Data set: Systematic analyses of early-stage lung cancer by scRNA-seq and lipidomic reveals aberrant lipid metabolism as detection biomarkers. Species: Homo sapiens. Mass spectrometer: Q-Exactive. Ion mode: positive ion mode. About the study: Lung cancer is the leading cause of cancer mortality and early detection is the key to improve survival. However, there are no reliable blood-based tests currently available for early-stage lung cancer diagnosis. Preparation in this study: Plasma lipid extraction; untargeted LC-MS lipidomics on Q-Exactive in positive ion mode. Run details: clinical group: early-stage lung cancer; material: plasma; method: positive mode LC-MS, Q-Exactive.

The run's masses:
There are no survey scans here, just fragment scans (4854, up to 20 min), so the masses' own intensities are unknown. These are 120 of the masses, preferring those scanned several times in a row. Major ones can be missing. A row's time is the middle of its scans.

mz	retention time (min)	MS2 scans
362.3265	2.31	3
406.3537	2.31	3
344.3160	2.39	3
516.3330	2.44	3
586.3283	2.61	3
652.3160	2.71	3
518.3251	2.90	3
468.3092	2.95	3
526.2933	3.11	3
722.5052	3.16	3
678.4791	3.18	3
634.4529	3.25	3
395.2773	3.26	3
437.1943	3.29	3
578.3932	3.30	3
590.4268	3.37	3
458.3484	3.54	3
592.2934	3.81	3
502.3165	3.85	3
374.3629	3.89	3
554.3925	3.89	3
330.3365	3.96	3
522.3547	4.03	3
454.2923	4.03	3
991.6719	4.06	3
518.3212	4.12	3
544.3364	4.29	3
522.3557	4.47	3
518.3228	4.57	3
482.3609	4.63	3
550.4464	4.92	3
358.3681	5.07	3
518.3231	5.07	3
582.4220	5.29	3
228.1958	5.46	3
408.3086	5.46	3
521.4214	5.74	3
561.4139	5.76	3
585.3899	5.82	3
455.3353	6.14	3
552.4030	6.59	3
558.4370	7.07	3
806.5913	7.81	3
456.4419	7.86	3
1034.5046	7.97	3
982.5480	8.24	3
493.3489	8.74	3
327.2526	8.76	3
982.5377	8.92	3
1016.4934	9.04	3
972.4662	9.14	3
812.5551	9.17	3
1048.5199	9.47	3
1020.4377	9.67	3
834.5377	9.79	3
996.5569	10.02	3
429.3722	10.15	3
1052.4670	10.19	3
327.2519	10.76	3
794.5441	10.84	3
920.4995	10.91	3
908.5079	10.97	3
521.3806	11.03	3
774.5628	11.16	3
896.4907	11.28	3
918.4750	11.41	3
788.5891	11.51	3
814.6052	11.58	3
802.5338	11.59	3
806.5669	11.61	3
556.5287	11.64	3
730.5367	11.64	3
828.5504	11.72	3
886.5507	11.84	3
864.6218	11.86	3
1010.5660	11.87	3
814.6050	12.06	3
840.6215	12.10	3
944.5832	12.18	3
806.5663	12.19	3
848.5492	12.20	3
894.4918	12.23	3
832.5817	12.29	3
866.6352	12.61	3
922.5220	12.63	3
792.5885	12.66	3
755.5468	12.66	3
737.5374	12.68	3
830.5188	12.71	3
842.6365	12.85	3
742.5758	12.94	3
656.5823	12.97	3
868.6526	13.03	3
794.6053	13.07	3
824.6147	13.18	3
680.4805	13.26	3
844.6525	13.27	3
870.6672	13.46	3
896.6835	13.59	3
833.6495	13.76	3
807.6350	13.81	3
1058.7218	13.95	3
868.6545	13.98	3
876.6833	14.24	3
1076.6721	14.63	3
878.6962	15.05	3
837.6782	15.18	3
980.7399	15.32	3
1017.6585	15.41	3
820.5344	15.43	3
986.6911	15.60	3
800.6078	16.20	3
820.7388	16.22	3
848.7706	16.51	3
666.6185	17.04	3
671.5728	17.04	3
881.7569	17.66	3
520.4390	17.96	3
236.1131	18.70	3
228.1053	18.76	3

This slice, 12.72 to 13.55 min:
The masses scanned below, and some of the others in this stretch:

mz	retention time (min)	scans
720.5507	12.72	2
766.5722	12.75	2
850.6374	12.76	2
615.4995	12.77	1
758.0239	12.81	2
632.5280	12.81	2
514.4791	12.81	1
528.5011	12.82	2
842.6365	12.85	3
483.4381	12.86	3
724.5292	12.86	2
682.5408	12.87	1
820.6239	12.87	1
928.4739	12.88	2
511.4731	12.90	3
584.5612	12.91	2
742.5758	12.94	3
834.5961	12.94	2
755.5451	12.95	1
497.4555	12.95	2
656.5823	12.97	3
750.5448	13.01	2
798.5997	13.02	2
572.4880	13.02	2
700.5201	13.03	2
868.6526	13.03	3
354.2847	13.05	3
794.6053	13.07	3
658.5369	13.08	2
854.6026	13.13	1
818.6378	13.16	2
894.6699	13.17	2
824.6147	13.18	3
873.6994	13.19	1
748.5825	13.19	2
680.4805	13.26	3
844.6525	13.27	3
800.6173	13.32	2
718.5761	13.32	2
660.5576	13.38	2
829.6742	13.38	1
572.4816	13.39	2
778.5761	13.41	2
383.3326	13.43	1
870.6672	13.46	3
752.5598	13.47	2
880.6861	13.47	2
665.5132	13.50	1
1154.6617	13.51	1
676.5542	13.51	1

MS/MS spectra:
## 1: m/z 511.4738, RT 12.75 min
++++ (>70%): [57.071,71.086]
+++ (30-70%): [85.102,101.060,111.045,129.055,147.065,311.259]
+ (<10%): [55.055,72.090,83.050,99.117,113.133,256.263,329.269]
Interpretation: Ion formula C32H63O4+; adduct and structure open. Estimated probability 0.99.
Assigned peaks: m/z 55.055 C4H7+ | m/z 57.071 C4H9+ | m/z 71.086 C5H11+ | m/z 83.050 C5H7O+ | m/z 85.102 C6H13+ | m/z 99.117 C7H15+ | m/z 101.060 C5H9O2+ | m/z 111.045 C6H7O2+ | m/z 113.133 C8H17+ | m/z 129.055 C6H9O3+ | m/z 147.065 C6H11O4+ | m/z 311.259 C19H35O3+

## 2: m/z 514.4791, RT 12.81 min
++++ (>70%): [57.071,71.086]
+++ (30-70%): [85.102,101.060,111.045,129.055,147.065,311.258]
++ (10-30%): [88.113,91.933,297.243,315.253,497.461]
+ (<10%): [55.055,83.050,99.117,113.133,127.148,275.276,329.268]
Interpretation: C31H64NO4+; most likely C31H60O4 as [M+NH4]+. No structure assigned. Estimated probability 0.99.
Structure candidates for C31H60O4 [M+NH4]+, most likely first: 1-O-dodecyl 6-O-tridecyl hexanedioate, CCCCCCCCCCCCCOC(=O)CCCCC(=O)OCCCCCCCCCCCC 0.11 | CC(C)CCCCCCCCCCOC(=O)CCCCC(=O)OCCCCCCCCCC(C)C (in silico) 0.04 | other 0.85
Assigned peaks: m/z 55.055 C4H7+ | m/z 57.071 C4H9+ | m/z 71.086 C5H11+ | m/z 83.050 C5H7O+ | m/z 85.102 C6H13+ | m/z 99.117 C7H15+ | m/z 101.060 C5H9O2+ | m/z 111.045 C6H7O2+ | m/z 113.133 C8H17+ | m/z 129.055 C6H9O3+ | m/z 147.065 C6H11O4+ | m/z 315.253 C18H35O4+ | m/z 329.268 C19H37O4+ | m/z 497.461 C31H61O4+ (loss of NH3)

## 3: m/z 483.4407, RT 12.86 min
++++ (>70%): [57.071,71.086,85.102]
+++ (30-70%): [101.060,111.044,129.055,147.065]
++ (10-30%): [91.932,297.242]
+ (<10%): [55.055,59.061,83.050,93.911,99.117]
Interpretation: C30H59O4+; most likely C30H58O4 as [M+H]+. No structure assigned. Estimated probability 0.98.
Structure candidates for C30H58O4 [M+H]+, most likely first: bis(10-methylundecyl) hexanedioate, CC(C)CCCCCCCCCOC(=O)CCCCC(=O)OCCCCCCCCCC(C)C 0.24 | didodecyl hexanedioate, CCCCCCCCCCCCOC(=O)CCCCC(=O)OCCCCCCCCCCCC 0.09 | bis(2-ethyldecyl) hexanedioate, CCCCCCCCC(CC)COC(=O)CCCCC(=O)OCC(CC)CCCCCCCC 0.05 | bis(2-butyloctyl) hexanedioate, CCCCCCC(CCCC)COC(=O)CCCCC(=O)OCC(CCCC)CCCCCC 0.04 | other 0.58
Assigned peaks: m/z 55.055 C4H7+ | m/z 57.071 C4H9+ | m/z 71.086 C5H11+ | m/z 83.050 C5H7O+ | m/z 85.102 C6H13+ | m/z 99.117 C7H15+ | m/z 101.060 C5H9O2+ | m/z 111.044 C6H7O2+ | m/z 129.055 C6H9O3+ | m/z 147.065 C6H11O4+ | m/z 297.242 C18H33O3+

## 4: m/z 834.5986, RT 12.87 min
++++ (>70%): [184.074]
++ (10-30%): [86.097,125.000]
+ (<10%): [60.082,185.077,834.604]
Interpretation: Level 3: PC 40:6 | C48H84NO8P | [M+H]+.
Assigned peaks: m/z 60.082 C3H10N+ | m/z 86.097 C5H12N+ | m/z 125.000 C2H6O4P+ | m/z 184.074 C5H15NO4P+ | m/z 834.604 C48H85NO8P+ (precursor)

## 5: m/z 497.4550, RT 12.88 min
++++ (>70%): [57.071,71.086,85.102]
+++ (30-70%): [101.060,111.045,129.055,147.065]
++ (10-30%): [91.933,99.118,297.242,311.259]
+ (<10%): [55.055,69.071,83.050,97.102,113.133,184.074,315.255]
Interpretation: Ion formula C31H61O4+; adduct and structure open. Estimated probability 0.99.
Assigned peaks: m/z 55.055 C4H7+ | m/z 57.071 C4H9+ | m/z 71.086 C5H11+ | m/z 83.050 C5H7O+ | m/z 85.102 C6H13+ | m/z 99.118 C7H15+ | m/z 101.060 C5H9O2+ | m/z 111.045 C6H7O2+ | m/z 113.133 C8H17+ | m/z 129.055 C6H9O3+ | m/z 147.065 C6H11O4+ | m/z 297.242 C18H33O3+ | m/z 311.259 C19H35O3+

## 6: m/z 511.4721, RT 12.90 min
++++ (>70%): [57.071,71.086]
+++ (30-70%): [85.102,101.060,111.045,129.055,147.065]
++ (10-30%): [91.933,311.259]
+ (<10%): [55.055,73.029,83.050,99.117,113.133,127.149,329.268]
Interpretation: Ion formula C32H63O4+; adduct and structure open. Estimated probability 0.99.
Assigned peaks: m/z 55.055 C4H7+ | m/z 57.071 C4H9+ | m/z 71.086 C5H11+ | m/z 83.050 C5H7O+ | m/z 85.102 C6H13+ | m/z 99.117 C7H15+ | m/z 101.060 C5H9O2+ | m/z 111.045 C6H7O2+ | m/z 113.133 C8H17+ | m/z 127.149 C9H19+ | m/z 129.055 C6H9O3+ | m/z 147.065 C6H11O4+ | m/z 311.259 C19H35O3+ | m/z 329.268 C19H37O4+

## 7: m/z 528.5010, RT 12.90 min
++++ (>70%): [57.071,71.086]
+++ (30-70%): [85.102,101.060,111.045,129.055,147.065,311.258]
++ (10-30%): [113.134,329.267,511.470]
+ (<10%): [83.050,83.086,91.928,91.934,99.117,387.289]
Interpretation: C32H66NO4+; most likely C32H62O4 as [M+NH4]+. No structure assigned. Estimated probability 0.99.
Structure candidates for C32H62O4 [M+NH4]+, most likely first: bis(11-methyldodecyl) hexanedioate, CC(C)CCCCCCCCCCOC(=O)CCCCC(=O)OCCCCCCCCCCC(C)C 0.23 | ditridecyl hexanedioate, CCCCCCCCCCCCCOC(=O)CCCCC(=O)OCCCCCCCCCCCCC 0.06 | bis(3-butylnonyl) hexanedioate, CCCCCCC(CCCC)CCOC(=O)CCCCC(=O)OCCC(CCCC)CCCCCC 0.05 | other 0.66
Assigned peaks: m/z 57.071 C4H9+ | m/z 71.086 C5H11+ | m/z 83.050 C5H7O+ | m/z 85.102 C6H13+ | m/z 99.117 C7H15+ | m/z 101.060 C5H9O2+ | m/z 111.045 C6H7O2+ | m/z 113.134 C8H17+ | m/z 129.055 C6H9O3+ | m/z 147.065 C6H11O4+

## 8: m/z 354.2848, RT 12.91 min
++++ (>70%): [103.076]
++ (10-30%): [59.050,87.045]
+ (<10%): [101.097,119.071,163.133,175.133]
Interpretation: C17H40NO6+; most likely C17H36O6 as [M+NH4]+. No structure assigned. Estimated probability 0.95.
Structure candidates for C17H36O6 [M+NH4]+, most likely first: CCCCOCCOCCOCOCCOCCOCCCC 0.42 | other 0.58
Assigned peaks: m/z 59.050 C3H7O+ | m/z 87.045 C4H7O2+ | m/z 103.076 C5H11O2+ | m/z 175.133 C9H19O3+

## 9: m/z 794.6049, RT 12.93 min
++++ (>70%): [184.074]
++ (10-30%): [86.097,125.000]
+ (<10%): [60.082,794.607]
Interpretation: [M+H]+ of PC O-38:5, C46H84NO7P (rule-based lipid annotation).
Assigned peaks: m/z 86.097 C5H12N+ | m/z 125.000 C2H6O4P+ | m/z 184.074 C5H15NO4P+ | m/z 794.607 C46H85NO7P+ (precursor)

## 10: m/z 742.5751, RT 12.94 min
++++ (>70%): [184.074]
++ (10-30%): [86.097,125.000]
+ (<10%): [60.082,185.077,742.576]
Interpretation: Lipid: PC O-34:3 (C42H80NO7P, [M+H]+).
Assigned peaks: m/z 86.097 C5H12N+ | m/z 125.000 C2H6O4P+ | m/z 184.074 C5H15NO4P+ | m/z 742.576 C42H81NO7P+ (precursor)

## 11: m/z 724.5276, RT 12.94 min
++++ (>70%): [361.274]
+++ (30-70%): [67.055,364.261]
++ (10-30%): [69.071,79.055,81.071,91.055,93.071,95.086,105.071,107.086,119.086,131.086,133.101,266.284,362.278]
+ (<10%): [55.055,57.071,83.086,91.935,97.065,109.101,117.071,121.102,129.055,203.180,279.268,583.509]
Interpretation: [M+H]+ of PE O-36:5, C41H74NO7P. Estimated probability 0.98.
Assigned peaks: m/z 55.055 C4H7+ | m/z 57.071 C4H9+ | m/z 67.055 C5H7+ | m/z 69.071 C5H9+ | m/z 79.055 C6H7+ | m/z 81.071 C6H9+ | m/z 83.086 C6H11+ | m/z 91.055 C7H7+ | m/z 93.071 C7H9+ | m/z 95.086 C7H11+ | m/z 97.065 C6H9O+ | m/z 105.071 C8H9+ | m/z 107.086 C8H11+ | m/z 109.101 C8H13+ | m/z 117.071 C9H9+ | m/z 119.086 C9H11+ | m/z 121.102 C9H13+ | m/z 129.055 C6H9O3+ | m/z 131.086 C10H11+ | m/z 133.101 C10H13+ | m/z 203.180 C15H23+ | m/z 266.284 C18H36N+ | m/z 279.268 C19H35O+ | m/z 361.274 C23H37O3+ | m/z 364.261 C18H39NO4P+ | m/z 583.509 C39H67O3+

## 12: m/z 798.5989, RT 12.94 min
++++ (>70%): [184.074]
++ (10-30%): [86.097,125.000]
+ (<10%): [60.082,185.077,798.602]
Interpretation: Ion formula C45H85NO8P+; adduct and structure open. Estimated probability 1.00.
Assigned peaks: m/z 60.082 C3H10N+ | m/z 86.097 C5H12N+ | m/z 125.000 C2H6O4P+ | m/z 184.074 C5H15NO4P+ | m/z 798.602 C45H85NO8P+ (precursor)

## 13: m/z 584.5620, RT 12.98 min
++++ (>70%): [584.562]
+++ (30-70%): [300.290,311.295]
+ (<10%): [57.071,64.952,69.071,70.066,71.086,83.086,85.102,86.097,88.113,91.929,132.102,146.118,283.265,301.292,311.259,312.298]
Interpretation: Ion formula C36H74NO4+; adduct and structure open. Estimated probability 0.98. Class: Fatty Acyls.
Assigned peaks: m/z 57.071 C4H9+ | m/z 70.066 C4H8N+ | m/z 71.086 C5H11+ | m/z 86.097 C5H12N+ | m/z 88.113 C5H14N+ | m/z 132.102 C6H14NO2+ | m/z 146.118 C7H16NO2+ | m/z 300.290 C18H38NO2+ | m/z 311.295 C20H39O2+ | m/z 584.562 C36H74NO4+ (precursor)

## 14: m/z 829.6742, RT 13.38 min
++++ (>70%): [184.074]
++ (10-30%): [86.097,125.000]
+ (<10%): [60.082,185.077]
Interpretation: Tentative composition C47H94N2O7P+. Estimated probability 0.64.
Assigned peaks: m/z 86.097 C5H12N+ | m/z 125.000 C2H6O4P+ | m/z 184.074 C5H15NO4P+

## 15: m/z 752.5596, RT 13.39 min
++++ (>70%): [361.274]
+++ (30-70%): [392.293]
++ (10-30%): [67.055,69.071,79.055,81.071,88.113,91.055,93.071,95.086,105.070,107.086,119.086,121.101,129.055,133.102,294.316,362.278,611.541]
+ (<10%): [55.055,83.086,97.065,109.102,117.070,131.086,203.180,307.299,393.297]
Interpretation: Tentatively the lipid PE O-38:5 (C43H78NO7P, [M+H]+). Estimated probability 0.55.
Assigned peaks: m/z 55.055 C4H7+ | m/z 67.055 C5H7+ | m/z 69.071 C5H9+ | m/z 79.055 C6H7+ | m/z 81.071 C6H9+ | m/z 83.086 C6H11+ | m/z 88.113 C5H14N+ | m/z 91.055 C7H7+ | m/z 93.071 C7H9+ | m/z 95.086 C7H11+ | m/z 97.065 C6H9O+ | m/z 105.070 C8H9+ | m/z 107.086 C8H11+ | m/z 109.102 C8H13+ | m/z 117.070 C9H9+ | m/z 119.086 C9H11+ | m/z 121.101 C9H13+ | m/z 129.055 C6H9O3+ | m/z 131.086 C10H11+ | m/z 133.102 C10H13+ | m/z 203.180 C15H23+ | m/z 294.316 C20H40N+ | m/z 307.299 C21H39O+ | m/z 361.274 C23H37O3+ | m/z 392.293 C20H43NO4P+ | m/z 611.541 C41H71O3+

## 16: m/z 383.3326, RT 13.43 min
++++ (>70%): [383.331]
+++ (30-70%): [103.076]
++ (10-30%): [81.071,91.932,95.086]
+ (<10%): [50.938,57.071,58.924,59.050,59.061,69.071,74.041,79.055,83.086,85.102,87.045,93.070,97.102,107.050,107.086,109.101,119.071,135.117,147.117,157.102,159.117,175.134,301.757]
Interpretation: Ion formula C27H43O+; adduct and structure open. A better scan would help confirm this.

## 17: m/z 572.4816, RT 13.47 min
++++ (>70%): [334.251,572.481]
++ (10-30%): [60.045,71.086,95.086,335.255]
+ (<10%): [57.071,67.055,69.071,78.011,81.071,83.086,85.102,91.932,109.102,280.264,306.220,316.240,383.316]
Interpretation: Low-mass fragments fit 95.086 C7H11+, 85.102 C6H13+, 83.086 C6H11+, 81.071 C6H9+, 71.086 C5H11+, 69.071 C5H9+, 67.055 C5H7+, 60.045 C2H6NO+, 57.071 C4H9+. Formula candidates: C33H67NO4P+ 0.12. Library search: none.

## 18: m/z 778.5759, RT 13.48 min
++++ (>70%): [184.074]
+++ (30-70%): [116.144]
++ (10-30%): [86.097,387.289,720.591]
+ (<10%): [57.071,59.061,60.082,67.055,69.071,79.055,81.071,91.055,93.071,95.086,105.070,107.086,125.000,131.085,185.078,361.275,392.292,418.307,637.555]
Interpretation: Tentative composition C45H81NO7P+. A better scan would help confirm this. Estimated probability 0.70.
Assigned peaks: m/z 67.055 C5H7+ | m/z 79.055 C6H7+ | m/z 81.071 C6H9+ | m/z 86.097 C5H12N+ | m/z 91.055 C7H7+ | m/z 93.071 C7H9+ | m/z 95.086 C7H11+ | m/z 116.144 C7H18N+ | m/z 125.000 C2H6O4P+ | m/z 184.074 C5H15NO4P+ | m/z 361.275 C23H37O3+ | m/z 387.289 C25H39O3+ | m/z 392.292 C20H43NO4P+ | m/z 418.307 C22H45NO4P+

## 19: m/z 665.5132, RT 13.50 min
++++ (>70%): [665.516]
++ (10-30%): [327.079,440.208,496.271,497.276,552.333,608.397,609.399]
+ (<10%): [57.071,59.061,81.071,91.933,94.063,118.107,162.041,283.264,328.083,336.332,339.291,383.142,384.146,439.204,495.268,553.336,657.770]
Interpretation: Ion formula C41H70NaO5+; adduct and structure open. This ion alone may not settle the call.

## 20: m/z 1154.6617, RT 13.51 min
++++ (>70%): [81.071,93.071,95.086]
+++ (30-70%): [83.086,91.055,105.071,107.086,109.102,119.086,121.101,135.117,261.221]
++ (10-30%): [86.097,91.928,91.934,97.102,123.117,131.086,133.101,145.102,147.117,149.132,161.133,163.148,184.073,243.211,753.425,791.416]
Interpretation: Low-mass fragments fit 147.117 C11H15+, 145.102 C11H13+, 133.101 C10H13+, 123.117 C9H15+, 119.086 C9H11+, 109.102 C8H13+, 107.086 C8H11+, 105.071 C8H9+, 97.102 C7H13+, 95.086 C7H11+, 93.071 C7H9+, 91.055 C7H7+, 86.097 C5H12N+, 83.086 C6H11+, 81.071 C6H9+. Often a marker: 91.055 (benzyl or tropylium); isomers are possible. No confident formula. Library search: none.

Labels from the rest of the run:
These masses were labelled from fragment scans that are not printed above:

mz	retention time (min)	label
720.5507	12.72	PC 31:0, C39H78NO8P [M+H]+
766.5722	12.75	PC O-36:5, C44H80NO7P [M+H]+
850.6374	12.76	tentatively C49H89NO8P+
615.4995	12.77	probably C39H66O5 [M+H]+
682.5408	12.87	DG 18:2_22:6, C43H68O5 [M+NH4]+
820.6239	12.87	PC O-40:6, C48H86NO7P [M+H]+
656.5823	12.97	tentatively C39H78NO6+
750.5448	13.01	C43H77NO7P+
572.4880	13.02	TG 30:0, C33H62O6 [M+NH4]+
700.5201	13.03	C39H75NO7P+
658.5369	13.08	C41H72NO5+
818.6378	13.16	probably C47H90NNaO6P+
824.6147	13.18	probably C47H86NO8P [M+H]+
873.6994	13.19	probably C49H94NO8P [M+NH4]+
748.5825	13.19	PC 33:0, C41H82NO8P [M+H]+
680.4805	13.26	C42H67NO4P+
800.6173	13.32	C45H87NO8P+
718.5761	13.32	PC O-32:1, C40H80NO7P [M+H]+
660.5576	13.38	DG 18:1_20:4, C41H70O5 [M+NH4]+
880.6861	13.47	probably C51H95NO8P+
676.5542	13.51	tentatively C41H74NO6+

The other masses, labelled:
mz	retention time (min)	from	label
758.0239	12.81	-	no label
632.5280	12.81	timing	probably [M+NH4]+ of the molecule that gives 615.4995 (C39H66O5)
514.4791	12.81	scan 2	probably C31H60O4 [M+NH4]+
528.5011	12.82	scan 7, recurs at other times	probably C32H62O4 [M+NH4]+ (perhaps background, or a peak's tail)
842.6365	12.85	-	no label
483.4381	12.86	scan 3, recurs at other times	probably C30H58O4 [M+H]+ (perhaps background, or a peak's tail)
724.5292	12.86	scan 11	PE O-36:5, C41H74NO7P [M+H]+
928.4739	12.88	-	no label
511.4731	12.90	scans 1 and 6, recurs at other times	C32H63O4+ (perhaps background, or a peak's tail)
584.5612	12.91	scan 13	C36H74NO4+
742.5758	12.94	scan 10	PC O-34:3, C42H80NO7P [M+H]+
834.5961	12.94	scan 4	PC 40:6, C48H84NO8P [M+H]+
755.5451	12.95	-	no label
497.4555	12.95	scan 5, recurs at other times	C31H61O4+ (perhaps background, or a peak's tail)
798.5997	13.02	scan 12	C45H85NO8P+
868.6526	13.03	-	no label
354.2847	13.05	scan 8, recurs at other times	probably C17H36O6 [M+NH4]+ (perhaps background, or a peak's tail)
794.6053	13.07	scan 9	PC O-38:5, C46H84NO7P [M+H]+
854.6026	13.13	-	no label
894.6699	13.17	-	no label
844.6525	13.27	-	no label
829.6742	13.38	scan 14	tentatively C47H94N2O7P+
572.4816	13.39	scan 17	no label
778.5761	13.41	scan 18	tentatively C45H81NO7P+
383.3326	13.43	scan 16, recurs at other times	probably C27H43O+ (perhaps background, or a peak's tail)
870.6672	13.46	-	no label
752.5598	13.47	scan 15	tentatively PE O-38:5, C43H78NO7P [M+H]+
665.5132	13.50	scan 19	probably C41H70NaO5+
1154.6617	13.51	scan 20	no label

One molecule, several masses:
- At 12.77 min, 2 masses probably come from one molecule, C39H66O5: 615.4995 [M+H]+ and 632.5280 [M+NH4]+.